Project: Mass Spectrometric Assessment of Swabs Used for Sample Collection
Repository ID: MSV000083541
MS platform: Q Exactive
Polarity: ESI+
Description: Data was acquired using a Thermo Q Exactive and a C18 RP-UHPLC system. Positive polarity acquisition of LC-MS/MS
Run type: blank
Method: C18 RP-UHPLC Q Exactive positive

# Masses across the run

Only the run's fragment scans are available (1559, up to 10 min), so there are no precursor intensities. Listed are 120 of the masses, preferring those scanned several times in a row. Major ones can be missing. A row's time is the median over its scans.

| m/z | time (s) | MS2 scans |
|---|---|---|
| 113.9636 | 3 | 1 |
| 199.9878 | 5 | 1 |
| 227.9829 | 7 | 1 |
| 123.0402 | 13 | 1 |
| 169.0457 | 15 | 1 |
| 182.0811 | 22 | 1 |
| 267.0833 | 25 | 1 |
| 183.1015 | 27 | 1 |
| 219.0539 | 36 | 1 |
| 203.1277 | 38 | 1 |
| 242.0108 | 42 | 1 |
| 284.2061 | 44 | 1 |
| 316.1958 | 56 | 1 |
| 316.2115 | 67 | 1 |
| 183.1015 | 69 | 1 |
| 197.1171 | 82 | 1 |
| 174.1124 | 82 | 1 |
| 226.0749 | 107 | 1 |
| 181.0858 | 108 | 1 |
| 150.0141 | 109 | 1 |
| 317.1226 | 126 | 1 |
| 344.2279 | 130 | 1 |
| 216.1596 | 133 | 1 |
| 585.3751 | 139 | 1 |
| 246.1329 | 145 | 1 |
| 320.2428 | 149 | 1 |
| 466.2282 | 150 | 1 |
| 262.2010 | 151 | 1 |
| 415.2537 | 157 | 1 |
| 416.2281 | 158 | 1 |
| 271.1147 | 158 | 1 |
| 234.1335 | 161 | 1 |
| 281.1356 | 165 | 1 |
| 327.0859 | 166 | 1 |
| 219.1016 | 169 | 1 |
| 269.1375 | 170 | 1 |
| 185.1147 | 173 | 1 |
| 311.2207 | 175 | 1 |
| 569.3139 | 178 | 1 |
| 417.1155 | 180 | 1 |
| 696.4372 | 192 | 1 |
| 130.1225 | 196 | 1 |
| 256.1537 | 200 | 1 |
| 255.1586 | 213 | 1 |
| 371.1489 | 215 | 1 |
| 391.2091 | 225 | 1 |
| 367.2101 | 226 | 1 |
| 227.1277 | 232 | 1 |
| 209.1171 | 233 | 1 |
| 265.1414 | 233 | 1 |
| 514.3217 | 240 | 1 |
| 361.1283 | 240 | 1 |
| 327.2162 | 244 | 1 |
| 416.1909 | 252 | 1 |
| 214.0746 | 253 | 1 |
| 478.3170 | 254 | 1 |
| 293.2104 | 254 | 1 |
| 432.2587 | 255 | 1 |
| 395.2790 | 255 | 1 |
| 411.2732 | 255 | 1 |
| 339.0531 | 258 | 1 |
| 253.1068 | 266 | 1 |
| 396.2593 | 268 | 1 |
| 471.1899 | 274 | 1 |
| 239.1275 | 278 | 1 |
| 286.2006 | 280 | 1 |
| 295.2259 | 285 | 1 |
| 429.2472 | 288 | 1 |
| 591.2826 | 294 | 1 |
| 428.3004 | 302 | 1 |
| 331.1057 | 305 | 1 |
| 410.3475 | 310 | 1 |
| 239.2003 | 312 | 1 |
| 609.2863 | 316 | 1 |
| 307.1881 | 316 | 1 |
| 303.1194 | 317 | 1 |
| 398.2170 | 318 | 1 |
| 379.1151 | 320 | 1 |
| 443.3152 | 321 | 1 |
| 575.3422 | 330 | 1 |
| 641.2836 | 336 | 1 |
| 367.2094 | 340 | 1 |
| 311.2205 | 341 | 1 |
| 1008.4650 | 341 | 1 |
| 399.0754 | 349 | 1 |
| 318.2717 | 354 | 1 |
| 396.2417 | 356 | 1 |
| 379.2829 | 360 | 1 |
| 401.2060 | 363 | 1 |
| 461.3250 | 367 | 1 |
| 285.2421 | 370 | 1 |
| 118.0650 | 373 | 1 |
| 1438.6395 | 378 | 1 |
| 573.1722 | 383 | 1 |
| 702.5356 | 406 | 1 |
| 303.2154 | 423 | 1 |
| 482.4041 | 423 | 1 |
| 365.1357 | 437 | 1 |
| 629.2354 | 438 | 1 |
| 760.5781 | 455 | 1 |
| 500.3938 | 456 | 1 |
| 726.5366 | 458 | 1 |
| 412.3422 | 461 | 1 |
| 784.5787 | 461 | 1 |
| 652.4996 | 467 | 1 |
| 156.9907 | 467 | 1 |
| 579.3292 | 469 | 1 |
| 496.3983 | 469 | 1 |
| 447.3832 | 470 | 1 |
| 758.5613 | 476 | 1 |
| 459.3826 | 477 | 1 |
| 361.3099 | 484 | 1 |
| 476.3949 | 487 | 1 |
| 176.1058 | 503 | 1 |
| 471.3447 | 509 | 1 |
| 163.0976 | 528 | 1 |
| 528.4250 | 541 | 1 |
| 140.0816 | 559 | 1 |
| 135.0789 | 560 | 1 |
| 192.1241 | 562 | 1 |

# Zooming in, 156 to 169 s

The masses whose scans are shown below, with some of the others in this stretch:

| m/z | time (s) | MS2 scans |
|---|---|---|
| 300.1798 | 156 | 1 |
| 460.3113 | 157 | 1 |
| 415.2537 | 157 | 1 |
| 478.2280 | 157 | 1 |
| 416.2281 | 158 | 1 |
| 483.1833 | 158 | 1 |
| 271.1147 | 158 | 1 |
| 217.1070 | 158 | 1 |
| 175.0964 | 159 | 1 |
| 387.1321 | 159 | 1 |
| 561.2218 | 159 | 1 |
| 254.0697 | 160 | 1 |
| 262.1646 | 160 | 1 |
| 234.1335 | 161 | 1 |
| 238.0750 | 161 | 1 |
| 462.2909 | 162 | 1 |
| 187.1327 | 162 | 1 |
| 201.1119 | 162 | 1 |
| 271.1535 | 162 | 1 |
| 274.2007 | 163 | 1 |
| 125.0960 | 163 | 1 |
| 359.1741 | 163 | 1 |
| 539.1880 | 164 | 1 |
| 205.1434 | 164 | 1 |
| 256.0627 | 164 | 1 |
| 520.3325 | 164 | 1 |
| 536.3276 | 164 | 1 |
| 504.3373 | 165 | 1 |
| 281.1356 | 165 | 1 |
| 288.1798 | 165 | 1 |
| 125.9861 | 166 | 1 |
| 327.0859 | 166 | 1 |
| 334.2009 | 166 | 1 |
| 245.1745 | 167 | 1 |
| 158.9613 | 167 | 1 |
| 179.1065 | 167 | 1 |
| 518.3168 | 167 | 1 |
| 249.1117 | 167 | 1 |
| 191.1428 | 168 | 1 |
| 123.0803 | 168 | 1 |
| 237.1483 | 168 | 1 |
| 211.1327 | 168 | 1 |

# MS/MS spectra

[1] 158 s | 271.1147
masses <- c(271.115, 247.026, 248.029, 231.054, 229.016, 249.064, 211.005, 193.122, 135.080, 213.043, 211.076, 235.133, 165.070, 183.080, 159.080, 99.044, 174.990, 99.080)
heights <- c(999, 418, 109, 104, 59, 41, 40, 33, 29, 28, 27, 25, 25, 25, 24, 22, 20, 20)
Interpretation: Ion formula probably C11H20NaO6+. This ion alone may not settle the call.

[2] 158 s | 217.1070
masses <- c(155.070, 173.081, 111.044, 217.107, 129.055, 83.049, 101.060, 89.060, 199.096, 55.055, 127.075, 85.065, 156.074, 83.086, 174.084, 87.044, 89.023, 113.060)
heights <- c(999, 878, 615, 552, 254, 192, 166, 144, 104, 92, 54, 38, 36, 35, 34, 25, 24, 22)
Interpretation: The ion is C10H17O5+. Confidence 0.99.
Peak assignments:
  217.107 C10H17O5+ precursor
  199.096 C10H15O4+ loss of H2O
  173.081 C8H13O4+ loss of C2H4O
  155.070 C8H11O3+ loss of C2H6O2
  129.055 C6H9O3+ loss of C4H8O2
  127.075 C7H11O2+ loss of C3H6O3
  111.044 C6H7O2+ loss of C4H10O3
  101.060 C5H9O2+ loss of C5H8O3
  89.060 C4H9O2+ loss of C6H8O3
  83.049 C5H7O+ loss of C5H10O4
  55.055 C4H7+ loss of C6H10O5

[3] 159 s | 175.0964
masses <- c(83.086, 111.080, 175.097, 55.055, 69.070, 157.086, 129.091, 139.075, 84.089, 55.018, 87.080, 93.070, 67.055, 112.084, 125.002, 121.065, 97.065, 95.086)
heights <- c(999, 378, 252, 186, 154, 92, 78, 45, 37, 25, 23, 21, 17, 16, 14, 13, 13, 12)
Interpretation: [M+H]+, C8H14O4, O=C(O)CCCCCCC(=O)O, Suberic acid [level 2]. Class: Fatty Acyls.
Peak assignments:
  175.097 C8H15O4+ precursor
  157.086 C8H13O3+ loss of H2O
  139.075 C8H11O2+ loss of 2 H2O
  129.091 C7H13O2+ loss of CH2O2
  121.065 C8H9O+ loss of 3 H2O
  111.080 C7H11O+ loss of CH2O2 + H2O
  97.065 C6H9O+ loss of C2H6O3
  95.086 C7H11+ loss of CH4O4
  93.070 C7H9+
  87.080 C5H11O+ loss of C3H4O3
  83.086 C6H11+ loss of C2H4O4
  69.070 C5H9+ loss of C3H6O4
  67.055 C5H7+ loss of C3H8O4
  55.055 C4H7+ loss of C4H8O4
  55.018 C3H3O+ loss of C5H12O3

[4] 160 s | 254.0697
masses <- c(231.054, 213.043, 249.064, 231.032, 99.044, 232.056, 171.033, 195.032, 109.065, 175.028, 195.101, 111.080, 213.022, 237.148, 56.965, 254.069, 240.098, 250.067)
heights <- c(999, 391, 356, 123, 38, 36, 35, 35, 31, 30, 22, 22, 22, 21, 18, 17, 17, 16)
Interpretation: Reads as metal adduct ion. Confidence 0.73.

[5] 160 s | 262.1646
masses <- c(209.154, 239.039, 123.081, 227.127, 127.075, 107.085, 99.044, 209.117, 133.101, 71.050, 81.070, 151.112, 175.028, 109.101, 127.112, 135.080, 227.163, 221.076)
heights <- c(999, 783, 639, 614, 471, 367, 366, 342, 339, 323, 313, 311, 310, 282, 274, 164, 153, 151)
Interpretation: Ion formula probably C12H24NO5+. This ion alone may not settle the call. Confidence 0.68.
Peak assignments:
  227.127 C12H19O4+ loss of H2O + NH3
  209.117 C12H17O3+ loss of 2 H2O + NH3
  151.112 C10H15O+
  135.080 C9H11O+
  133.101 C10H13+
  127.112 C8H15O+ loss of C4H9NO4
  127.075 C7H11O2+ loss of C5H13NO3
  123.081 C8H11O+
  109.101 C8H13+ loss of C4H11NO5
  107.085 C8H11+
  99.044 C5H7O2+ loss of C7H17NO3
  81.070 C6H9+ loss of C6H15NO5
  71.050 C4H7O+ loss of C8H17NO4

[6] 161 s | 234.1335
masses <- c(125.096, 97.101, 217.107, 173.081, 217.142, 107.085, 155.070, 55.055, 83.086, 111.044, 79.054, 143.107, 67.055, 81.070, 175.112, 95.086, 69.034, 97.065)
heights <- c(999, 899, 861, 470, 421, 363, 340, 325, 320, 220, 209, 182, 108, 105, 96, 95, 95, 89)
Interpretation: The ion is C10H20NO5+. Confidence 1.00.
Peak assignments:
  217.107 C10H17O5+ loss of NH3
  173.081 C8H13O4+ loss of C2H7NO
  155.070 C8H11O3+
  143.107 C8H15O2+ loss of C2H5NO3
  125.096 C8H13O+ loss of C2H7NO4
  111.044 C6H7O2+
  107.085 C8H11+
  97.101 C7H13+ loss of C3H7NO5
  97.065 C6H9O+ loss of C4H11NO4
  95.086 C7H11+ loss of C3H9NO5
  83.086 C6H11+ loss of C4H9NO5
  81.070 C6H9+ loss of C4H11NO5
  79.054 C6H7+
  69.034 C4H5O+ loss of C6H15NO4
  67.055 C5H7+ loss of C5H13NO5
  55.055 C4H7+ loss of C6H13NO5

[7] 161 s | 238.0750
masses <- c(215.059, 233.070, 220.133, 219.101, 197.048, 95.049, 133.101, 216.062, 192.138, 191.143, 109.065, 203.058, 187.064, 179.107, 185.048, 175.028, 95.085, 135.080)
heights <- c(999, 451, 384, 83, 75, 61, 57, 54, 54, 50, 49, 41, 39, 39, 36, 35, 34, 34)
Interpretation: Reads as metal adduct ion. Confidence 0.54.

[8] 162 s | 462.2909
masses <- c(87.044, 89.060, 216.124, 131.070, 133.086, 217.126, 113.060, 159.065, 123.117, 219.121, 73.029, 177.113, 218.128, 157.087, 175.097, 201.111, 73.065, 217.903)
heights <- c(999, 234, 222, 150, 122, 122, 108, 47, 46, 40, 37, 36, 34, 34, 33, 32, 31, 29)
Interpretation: Ion formula probably C19H44NO11+. This ion alone may not settle the call. Confidence 0.71.
Peak assignments:
  219.121 C10H19O5+
  216.124 C10H18NO4+
  159.065 C7H11O4+
  133.086 C6H13O3+
  131.070 C6H11O3+
  123.117 C9H15+
  113.060 C6H9O2+
  89.060 C4H9O2+
  87.044 C4H7O2+

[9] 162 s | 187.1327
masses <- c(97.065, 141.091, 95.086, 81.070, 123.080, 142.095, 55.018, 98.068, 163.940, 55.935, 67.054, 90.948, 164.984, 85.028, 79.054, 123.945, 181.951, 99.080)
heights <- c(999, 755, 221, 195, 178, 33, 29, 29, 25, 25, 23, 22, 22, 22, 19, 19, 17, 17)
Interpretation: Ion C10H19O3+, likely [M+H]+ of C10H18O3; structure open. Confidence 0.96.
Possible structures for C10H18O3 [M+H]+ (probability):
  ethyl 3-(oxan-3-yl)propanoate, CCOC(=O)CCC1CCCOC1, p=9%
  ethyl 2-(2-methyloxan-4-yl)acetate, CCOC(=O)CC1CCOC(C)C1, p=4%
  other, p=87%
Peak assignments:
  141.091 C8H13O2+ loss of C2H6O
  123.080 C8H11O+
  97.065 C6H9O+ loss of C4H10O2
  95.086 C7H11+ loss of C3H8O3
  81.070 C6H9+ loss of C4H10O3

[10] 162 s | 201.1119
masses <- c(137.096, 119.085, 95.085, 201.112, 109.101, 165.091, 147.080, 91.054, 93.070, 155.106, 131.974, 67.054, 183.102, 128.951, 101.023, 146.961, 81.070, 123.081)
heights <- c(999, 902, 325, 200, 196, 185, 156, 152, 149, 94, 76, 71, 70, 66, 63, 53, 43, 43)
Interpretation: The ion is C10H17O4+. Confidence 1.00.
Peak assignments:
  201.112 C10H17O4+ precursor
  183.102 C10H15O3+ loss of H2O
  165.091 C10H13O2+ loss of 2 H2O
  155.106 C9H15O2+ loss of CH2O2
  147.080 C10H11O+ loss of 3 H2O
  137.096 C9H13O+ loss of CH2O2 + H2O
  123.081 C8H11O+ loss of C2H6O3
  119.085 C9H11+
  109.101 C8H13+ loss of C2H4O4
  101.023 C4H5O3+ loss of C6H12O
  95.085 C7H11+ loss of C3H6O4
  93.070 C7H9+ loss of C3H8O4
  91.054 C7H7+
  81.070 C6H9+ loss of C4H8O4
  67.054 C5H7+ loss of C5H10O4

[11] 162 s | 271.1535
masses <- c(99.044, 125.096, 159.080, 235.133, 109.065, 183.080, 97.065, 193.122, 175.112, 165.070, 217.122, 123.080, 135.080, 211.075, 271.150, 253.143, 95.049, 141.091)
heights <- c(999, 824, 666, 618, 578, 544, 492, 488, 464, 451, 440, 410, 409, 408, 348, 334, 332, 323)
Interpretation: The ion is C14H23O5+. Confidence 0.97.
Peak assignments:
  253.143 C14H21O4+ loss of H2O
  235.133 C14H19O3+ loss of 2 H2O
  217.122 C14H17O2+ loss of 3 H2O
  193.122 C12H17O2+ loss of C2H6O3
  183.080 C13H11O+
  175.112 C12H15O+
  159.080 C11H11O+
  141.091 C8H13O2+ loss of C6H10O3
  135.080 C9H11O+ loss of C5H12O4
  125.096 C8H13O+ loss of C6H10O4
  123.080 C8H11O+ loss of C6H12O4
  109.065 C7H9O+ loss of C7H14O4
  99.044 C5H7O2+ loss of C9H16O3
  97.065 C6H9O+ loss of C8H14O4
  95.049 C6H7O+ loss of C8H16O4

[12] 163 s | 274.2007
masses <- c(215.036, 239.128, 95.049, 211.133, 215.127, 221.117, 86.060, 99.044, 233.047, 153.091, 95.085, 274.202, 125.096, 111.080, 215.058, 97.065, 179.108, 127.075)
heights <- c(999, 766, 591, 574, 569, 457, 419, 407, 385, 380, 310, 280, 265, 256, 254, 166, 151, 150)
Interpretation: Ion C14H28NO4+, likely [M]+ of C14H28NO4; structure open. A better scan would help confirm this. Confidence 0.89.
Possible structures for C14H28NO4 [M]+ (probability):
  2-(8-carboxyoctanoyloxy)ethyl-trimethylazanium, C[N+](C)(C)CCOC(=O)CCCCCCCC(=O)O (in silico), p=18%
  other, p=82%
Peak assignments:
  274.202 C14H28NO4+ precursor
  215.127 C11H19O4+ loss of C3H9N
  211.133 C12H19O3+
  179.108 C11H15O2+
  127.075 C7H11O2+ loss of C7H17NO2
  125.096 C8H13O+ loss of C6H15NO3
  111.080 C7H11O+ loss of C7H17NO3
  99.044 C5H7O2+ loss of C9H21NO2
  97.065 C6H9O+ loss of C8H19NO3
  95.085 C7H11+ loss of C7H17NO4
  95.049 C6H7O+
  86.060 C4H8NO+ loss of C10H20O3

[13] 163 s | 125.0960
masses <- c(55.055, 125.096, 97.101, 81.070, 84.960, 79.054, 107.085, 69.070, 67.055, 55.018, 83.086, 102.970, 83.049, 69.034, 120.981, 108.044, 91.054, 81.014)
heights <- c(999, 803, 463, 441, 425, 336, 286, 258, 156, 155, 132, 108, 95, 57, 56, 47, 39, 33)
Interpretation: The ion is C8H13O+. Confidence 1.00.
Peak assignments:
  125.096 C8H13O+ precursor
  107.085 C8H11+ loss of H2O
  97.101 C7H13+ loss of CO
  83.086 C6H11+ loss of C2H2O
  83.049 C5H7O+ loss of C3H6
  81.070 C6H9+ loss of C2H4O
  79.054 C6H7+ loss of C2H6O
  69.070 C5H9+ loss of C3H4O
  69.034 C4H5O+ loss of C4H8
  67.055 C5H7+ loss of C3H6O
  55.055 C4H7+ loss of C4H6O
  55.018 C3H3O+ loss of C5H10

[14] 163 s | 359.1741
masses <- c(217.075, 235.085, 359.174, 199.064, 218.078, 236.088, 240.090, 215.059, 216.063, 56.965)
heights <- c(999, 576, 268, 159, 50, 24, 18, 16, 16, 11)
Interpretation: Reads as metal adduct ion. Confidence 0.77.

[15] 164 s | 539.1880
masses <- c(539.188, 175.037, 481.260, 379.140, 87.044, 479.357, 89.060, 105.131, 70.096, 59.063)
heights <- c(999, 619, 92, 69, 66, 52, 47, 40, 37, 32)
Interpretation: By mass alone: 89.060 C4H9O2+, 87.044 C4H7O2+. Formula candidates: C27H32NaO10+ 0.41.

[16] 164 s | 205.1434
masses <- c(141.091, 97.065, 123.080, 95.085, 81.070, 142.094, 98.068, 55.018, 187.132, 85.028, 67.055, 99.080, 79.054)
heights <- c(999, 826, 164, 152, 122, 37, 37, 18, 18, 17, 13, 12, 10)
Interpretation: Ion C10H21O4+, likely [M+H]+ of C10H20O4; structure open. Confidence 0.99.
Peak assignments:
  141.091 C8H13O2+
  123.080 C8H11O+
  97.065 C6H9O+
  95.085 C7H11+
  81.070 C6H9+

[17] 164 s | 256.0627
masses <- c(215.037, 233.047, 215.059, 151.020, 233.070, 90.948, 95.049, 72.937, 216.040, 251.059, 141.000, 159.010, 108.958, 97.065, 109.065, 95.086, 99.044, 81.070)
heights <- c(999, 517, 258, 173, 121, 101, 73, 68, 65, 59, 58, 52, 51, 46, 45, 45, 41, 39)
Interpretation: Reads as iron adduct ion (FeC10H18NO3+). Confidence 0.79.

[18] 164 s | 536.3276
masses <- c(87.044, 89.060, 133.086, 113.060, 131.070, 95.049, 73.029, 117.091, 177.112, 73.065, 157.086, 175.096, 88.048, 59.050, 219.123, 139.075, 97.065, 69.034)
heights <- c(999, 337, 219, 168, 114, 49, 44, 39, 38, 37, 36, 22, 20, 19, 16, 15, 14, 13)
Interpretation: Ion C22H50NO13+, likely [M+NH4]+ of C22H46O13; structure open. Confidence 0.84. Class: Organooxygen compounds.
Peak assignments:
  133.086 C6H13O3+
  131.070 C6H11O3+
  113.060 C6H9O2+
  95.049 C6H7O+
  89.060 C4H9O2+
  87.044 C4H7O2+
  73.029 C3H5O2+

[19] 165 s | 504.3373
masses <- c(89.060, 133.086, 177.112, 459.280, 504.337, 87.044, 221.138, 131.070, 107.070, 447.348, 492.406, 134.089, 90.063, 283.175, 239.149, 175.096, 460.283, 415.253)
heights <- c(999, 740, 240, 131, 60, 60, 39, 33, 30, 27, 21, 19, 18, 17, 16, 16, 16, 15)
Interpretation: [M+NH4]+ of C22H46O11; best candidate, uncertain: CCOCCOCCOCCOCCOCCOCCOCCOCCOCCOCCO. Confidence 0.64. Class: Organooxygen compounds.
Possible structures for C22H46O11 [M+NH4]+ (probability):
  CCOCCOCCOCCOCCOCCOCCOCCOCCOCCOCCO, p=64%
  OCCOCCOCCOCCOCCCCOCCOCCOCCOCCOCCO, p=3%
  other, p=33%
Peak assignments:
  504.337 C22H50NO11+ precursor
  459.280 C20H43O11+ loss of C2H7N
  177.112 C8H17O4+
  133.086 C6H13O3+
  89.060 C4H9O2+
  87.044 C4H7O2+

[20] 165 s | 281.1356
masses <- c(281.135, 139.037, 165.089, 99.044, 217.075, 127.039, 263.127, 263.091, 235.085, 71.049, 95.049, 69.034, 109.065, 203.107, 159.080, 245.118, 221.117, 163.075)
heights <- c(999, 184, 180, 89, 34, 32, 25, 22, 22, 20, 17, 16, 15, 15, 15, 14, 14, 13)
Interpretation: Ion formula probably C13H22NaO5+. Confidence 0.81.
Peak assignments:
  281.135 C13H22NaO5+ precursor
  221.117 C13H17O3+
  203.107 C13H15O2+
  165.089 C8H14NaO2+ loss of C5H8O3
  163.075 C10H11O2+
  159.080 C11H11O+
  139.037 C5H8NaO3+ loss of C8H14O2
  127.039 C6H7O3+ loss of C7H15NaO2
  109.065 C7H9O+ loss of C6H13NaO4
  99.044 C5H7O2+ loss of C8H15NaO3
  95.049 C6H7O+ loss of C7H15NaO4
  71.049 C4H7O+
  69.034 C4H5O+

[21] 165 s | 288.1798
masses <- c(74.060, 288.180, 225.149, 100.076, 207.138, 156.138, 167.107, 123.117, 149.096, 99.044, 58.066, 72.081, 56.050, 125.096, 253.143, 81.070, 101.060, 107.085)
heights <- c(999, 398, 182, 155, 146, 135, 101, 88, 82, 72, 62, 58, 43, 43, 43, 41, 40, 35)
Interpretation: Ion C14H26NO5+, likely [M+H]+ of C14H25NO5; structure open. A better scan would help confirm this. Confidence 0.80.
Possible structures for C14H25NO5 [M+H]+ (probability):
  COC(=O)CCC(=O)OC1CC(C)(C)N(O)C(C)(C)C1, p=11%
  CC1(C)CC(OC(=O)CCCC(=O)O)CC(C)(C)N1O (in silico), p=8%
  CC(CC(=O)O)C(=O)OC1CC(C)(C)N(O)C(C)(C)C1, p=3%
  other, p=78%
Peak assignments:
  288.180 C14H26NO5+ precursor
  253.143 C14H21O4+ loss of H2O + NH3
  225.149 C13H21O3+ loss of CH5NO2
  207.138 C13H19O2+
  167.107 C10H15O2+ loss of C4H11NO3
  156.138 C9H18NO+ loss of C5H8O4
  149.096 C10H13O+
  125.096 C8H13O+ loss of C6H13NO4
  123.117 C9H15+ loss of C5H11NO5
  101.060 C5H9O2+ loss of C9H17NO3
  100.076 C5H10NO+ loss of C9H16O4
  99.044 C5H7O2+ loss of C9H19NO3
  81.070 C6H9+
  74.060 C3H8NO+
  72.081 C4H10N+
  58.066 C3H8N+
  56.050 C3H6N+

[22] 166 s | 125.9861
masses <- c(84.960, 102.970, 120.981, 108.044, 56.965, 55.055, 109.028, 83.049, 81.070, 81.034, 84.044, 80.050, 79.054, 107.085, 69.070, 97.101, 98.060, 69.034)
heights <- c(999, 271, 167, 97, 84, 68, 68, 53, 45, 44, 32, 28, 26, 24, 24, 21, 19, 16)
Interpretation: Reads as calcium adduct ion (CaC3H4NO2+). Confidence 0.65.

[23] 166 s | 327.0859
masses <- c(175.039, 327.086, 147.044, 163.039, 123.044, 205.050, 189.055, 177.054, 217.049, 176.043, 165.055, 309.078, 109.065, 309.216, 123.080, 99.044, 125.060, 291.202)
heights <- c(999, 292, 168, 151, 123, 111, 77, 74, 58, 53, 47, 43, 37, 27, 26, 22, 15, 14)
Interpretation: The ion is C18H15O6+. Confidence 1.00. Class: Flavonoids.
Peak assignments:
  327.086 C18H15O6+ precursor
  217.049 C12H9O4+ loss of C6H6O2
  205.050 C11H9O4+ loss of C7H6O2
  189.055 C11H9O3+ loss of C7H6O3
  177.054 C10H9O3+ loss of C8H6O3
  175.039 C10H7O3+ loss of C8H8O3
  165.055 C9H9O3+ loss of C9H6O3
  163.039 C9H7O3+ loss of C9H8O3
  147.044 C9H7O2+ loss of C9H8O4
  123.044 C7H7O2+

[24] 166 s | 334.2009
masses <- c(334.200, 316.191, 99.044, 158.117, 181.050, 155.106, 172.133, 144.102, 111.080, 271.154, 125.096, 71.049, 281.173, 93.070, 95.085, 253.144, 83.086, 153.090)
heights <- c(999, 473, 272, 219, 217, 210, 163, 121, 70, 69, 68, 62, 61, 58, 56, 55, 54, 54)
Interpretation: The ion is C19H28NO4+. Confidence 0.97.
Peak assignments:
  334.200 C19H28NO4+ precursor
  316.191 C19H26NO3+ loss of H2O
  281.173 C16H25O4+ loss of C3H3N
  253.144 C14H21O4+ loss of C5H7N
  181.050 C9H9O4+ loss of C10H19N
  172.133 C9H18NO2+ loss of C10H10O2
  158.117 C8H16NO2+ loss of C11H12O2
  155.106 C9H15O2+ loss of C10H13NO2
  153.090 C9H13O2+ loss of C10H15NO2
  144.102 C7H14NO2+ loss of C12H14O2
  125.096 C8H13O+
  111.080 C7H11O+
  99.044 C5H7O2+
  95.085 C7H11+
  93.070 C7H9+
  83.086 C6H11+
  71.049 C4H7O+

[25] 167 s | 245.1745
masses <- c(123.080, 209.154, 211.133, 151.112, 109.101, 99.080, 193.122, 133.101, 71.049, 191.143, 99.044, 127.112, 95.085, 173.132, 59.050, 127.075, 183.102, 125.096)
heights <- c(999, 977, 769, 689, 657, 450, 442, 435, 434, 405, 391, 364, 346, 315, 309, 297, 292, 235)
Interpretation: Ion C13H25O4+, likely [M+H]+ of C13H24O4; structure open. Confidence 0.93.
Peak assignments:
  211.133 C12H19O3+
  209.154 C13H21O2+ loss of 2 H2O
  193.122 C12H17O2+
  191.143 C13H19O+ loss of 3 H2O
  183.102 C10H15O3+
  173.132 C13H17+
  151.112 C10H15O+
  133.101 C10H13+
  127.112 C8H15O+ loss of C5H10O3
  127.075 C7H11O2+ loss of C6H14O2
  125.096 C8H13O+ loss of C5H12O3
  123.080 C8H11O+
  109.101 C8H13+ loss of C5H12O4
  99.080 C6H11O+ loss of C7H14O3
  99.044 C5H7O2+ loss of C8H18O2
  95.085 C7H11+ loss of C6H14O4
  71.049 C4H7O+ loss of C9H18O3
  59.050 C3H7O+ loss of C10H18O3

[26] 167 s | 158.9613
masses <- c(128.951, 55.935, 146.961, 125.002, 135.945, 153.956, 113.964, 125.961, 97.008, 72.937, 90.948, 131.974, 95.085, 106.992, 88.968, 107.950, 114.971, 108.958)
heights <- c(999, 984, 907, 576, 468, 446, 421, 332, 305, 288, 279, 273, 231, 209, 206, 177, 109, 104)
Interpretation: Reads as inorganic or metal-containing ion. Confidence 0.80.

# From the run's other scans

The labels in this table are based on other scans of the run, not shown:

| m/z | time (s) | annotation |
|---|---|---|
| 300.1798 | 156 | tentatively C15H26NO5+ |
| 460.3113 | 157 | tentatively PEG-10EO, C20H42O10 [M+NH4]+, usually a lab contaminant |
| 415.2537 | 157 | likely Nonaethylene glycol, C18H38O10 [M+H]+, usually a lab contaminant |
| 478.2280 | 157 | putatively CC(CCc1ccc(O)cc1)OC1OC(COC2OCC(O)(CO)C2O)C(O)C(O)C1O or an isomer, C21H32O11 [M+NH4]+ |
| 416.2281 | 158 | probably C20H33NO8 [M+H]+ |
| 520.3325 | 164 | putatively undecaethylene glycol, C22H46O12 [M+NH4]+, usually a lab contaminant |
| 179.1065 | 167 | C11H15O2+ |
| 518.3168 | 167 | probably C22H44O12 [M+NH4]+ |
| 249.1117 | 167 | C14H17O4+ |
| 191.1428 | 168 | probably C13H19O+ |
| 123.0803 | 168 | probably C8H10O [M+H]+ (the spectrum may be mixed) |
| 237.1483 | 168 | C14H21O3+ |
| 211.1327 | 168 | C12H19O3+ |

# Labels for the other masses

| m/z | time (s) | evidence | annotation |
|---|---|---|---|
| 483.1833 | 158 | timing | probably [M+Na]+ of the molecule that gives 478.2280 (C21H32O11) |
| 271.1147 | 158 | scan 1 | tentatively C11H20NaO6+ |
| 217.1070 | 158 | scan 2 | C10H17O5+ |
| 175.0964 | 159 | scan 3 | putatively Suberic acid, C8H14O4 [M+H]+ |
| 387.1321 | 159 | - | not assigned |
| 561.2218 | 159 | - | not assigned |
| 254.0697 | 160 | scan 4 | probably a metal adduct ion |
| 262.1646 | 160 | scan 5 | tentatively C12H24NO5+ |
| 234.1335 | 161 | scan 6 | C10H20NO5+ |
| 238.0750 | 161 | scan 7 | probably a metal adduct ion |
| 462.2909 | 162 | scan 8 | tentatively C19H44NO11+ |
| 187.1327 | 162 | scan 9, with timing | probably [M+H-H2O]+ of the molecule that gives 205.1434 (C10H20O4) |
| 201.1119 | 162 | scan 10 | C10H17O4+ |
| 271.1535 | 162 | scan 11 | C14H23O5+ |
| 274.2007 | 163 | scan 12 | probably C14H28NO4 [M]+ |
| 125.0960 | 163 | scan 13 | C8H13O+ |
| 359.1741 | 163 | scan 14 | probably a metal adduct ion |
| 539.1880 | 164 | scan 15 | not assigned |
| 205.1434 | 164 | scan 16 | probably C10H20O4 [M+H]+ |
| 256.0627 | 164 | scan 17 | probably an iron adduct ion |
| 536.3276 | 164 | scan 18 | probably C22H46O13 [M+NH4]+ |
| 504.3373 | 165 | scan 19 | tentatively CCOCCOCCOCCOCCOCCOCCOCCOCCOCCOCCO, C22H46O11 [M+NH4]+, usually a lab contaminant |
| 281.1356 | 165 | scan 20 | tentatively C13H22NaO5+ |
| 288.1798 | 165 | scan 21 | probably C14H25NO5 [M+H]+ |
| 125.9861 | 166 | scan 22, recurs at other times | probably a calcium adduct ion (perhaps background, or a peak's tail) |
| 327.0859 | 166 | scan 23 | C18H15O6+ |
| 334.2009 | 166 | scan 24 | C19H28NO4+ |
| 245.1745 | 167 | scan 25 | probably C13H24O4 [M+H]+ |
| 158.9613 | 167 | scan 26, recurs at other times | probably an inorganic or metal-containing ion (perhaps background, or a peak's tail) |

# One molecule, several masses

- At 157 s, 2 masses probably come from one molecule, putatively CC(CCc1ccc(O)cc1)OC1OC(COC2OCC(O)(CO)C2O)C(O)C(O)C1O or an isomer (C21H32O11): 478.2280 [M+NH4]+ and 483.1833 [M+Na]+.
- At 164 s, 2 masses probably come from one molecule, C10H20O4: 205.1434 [M+H]+ and 187.1327 [M+H-H2O]+.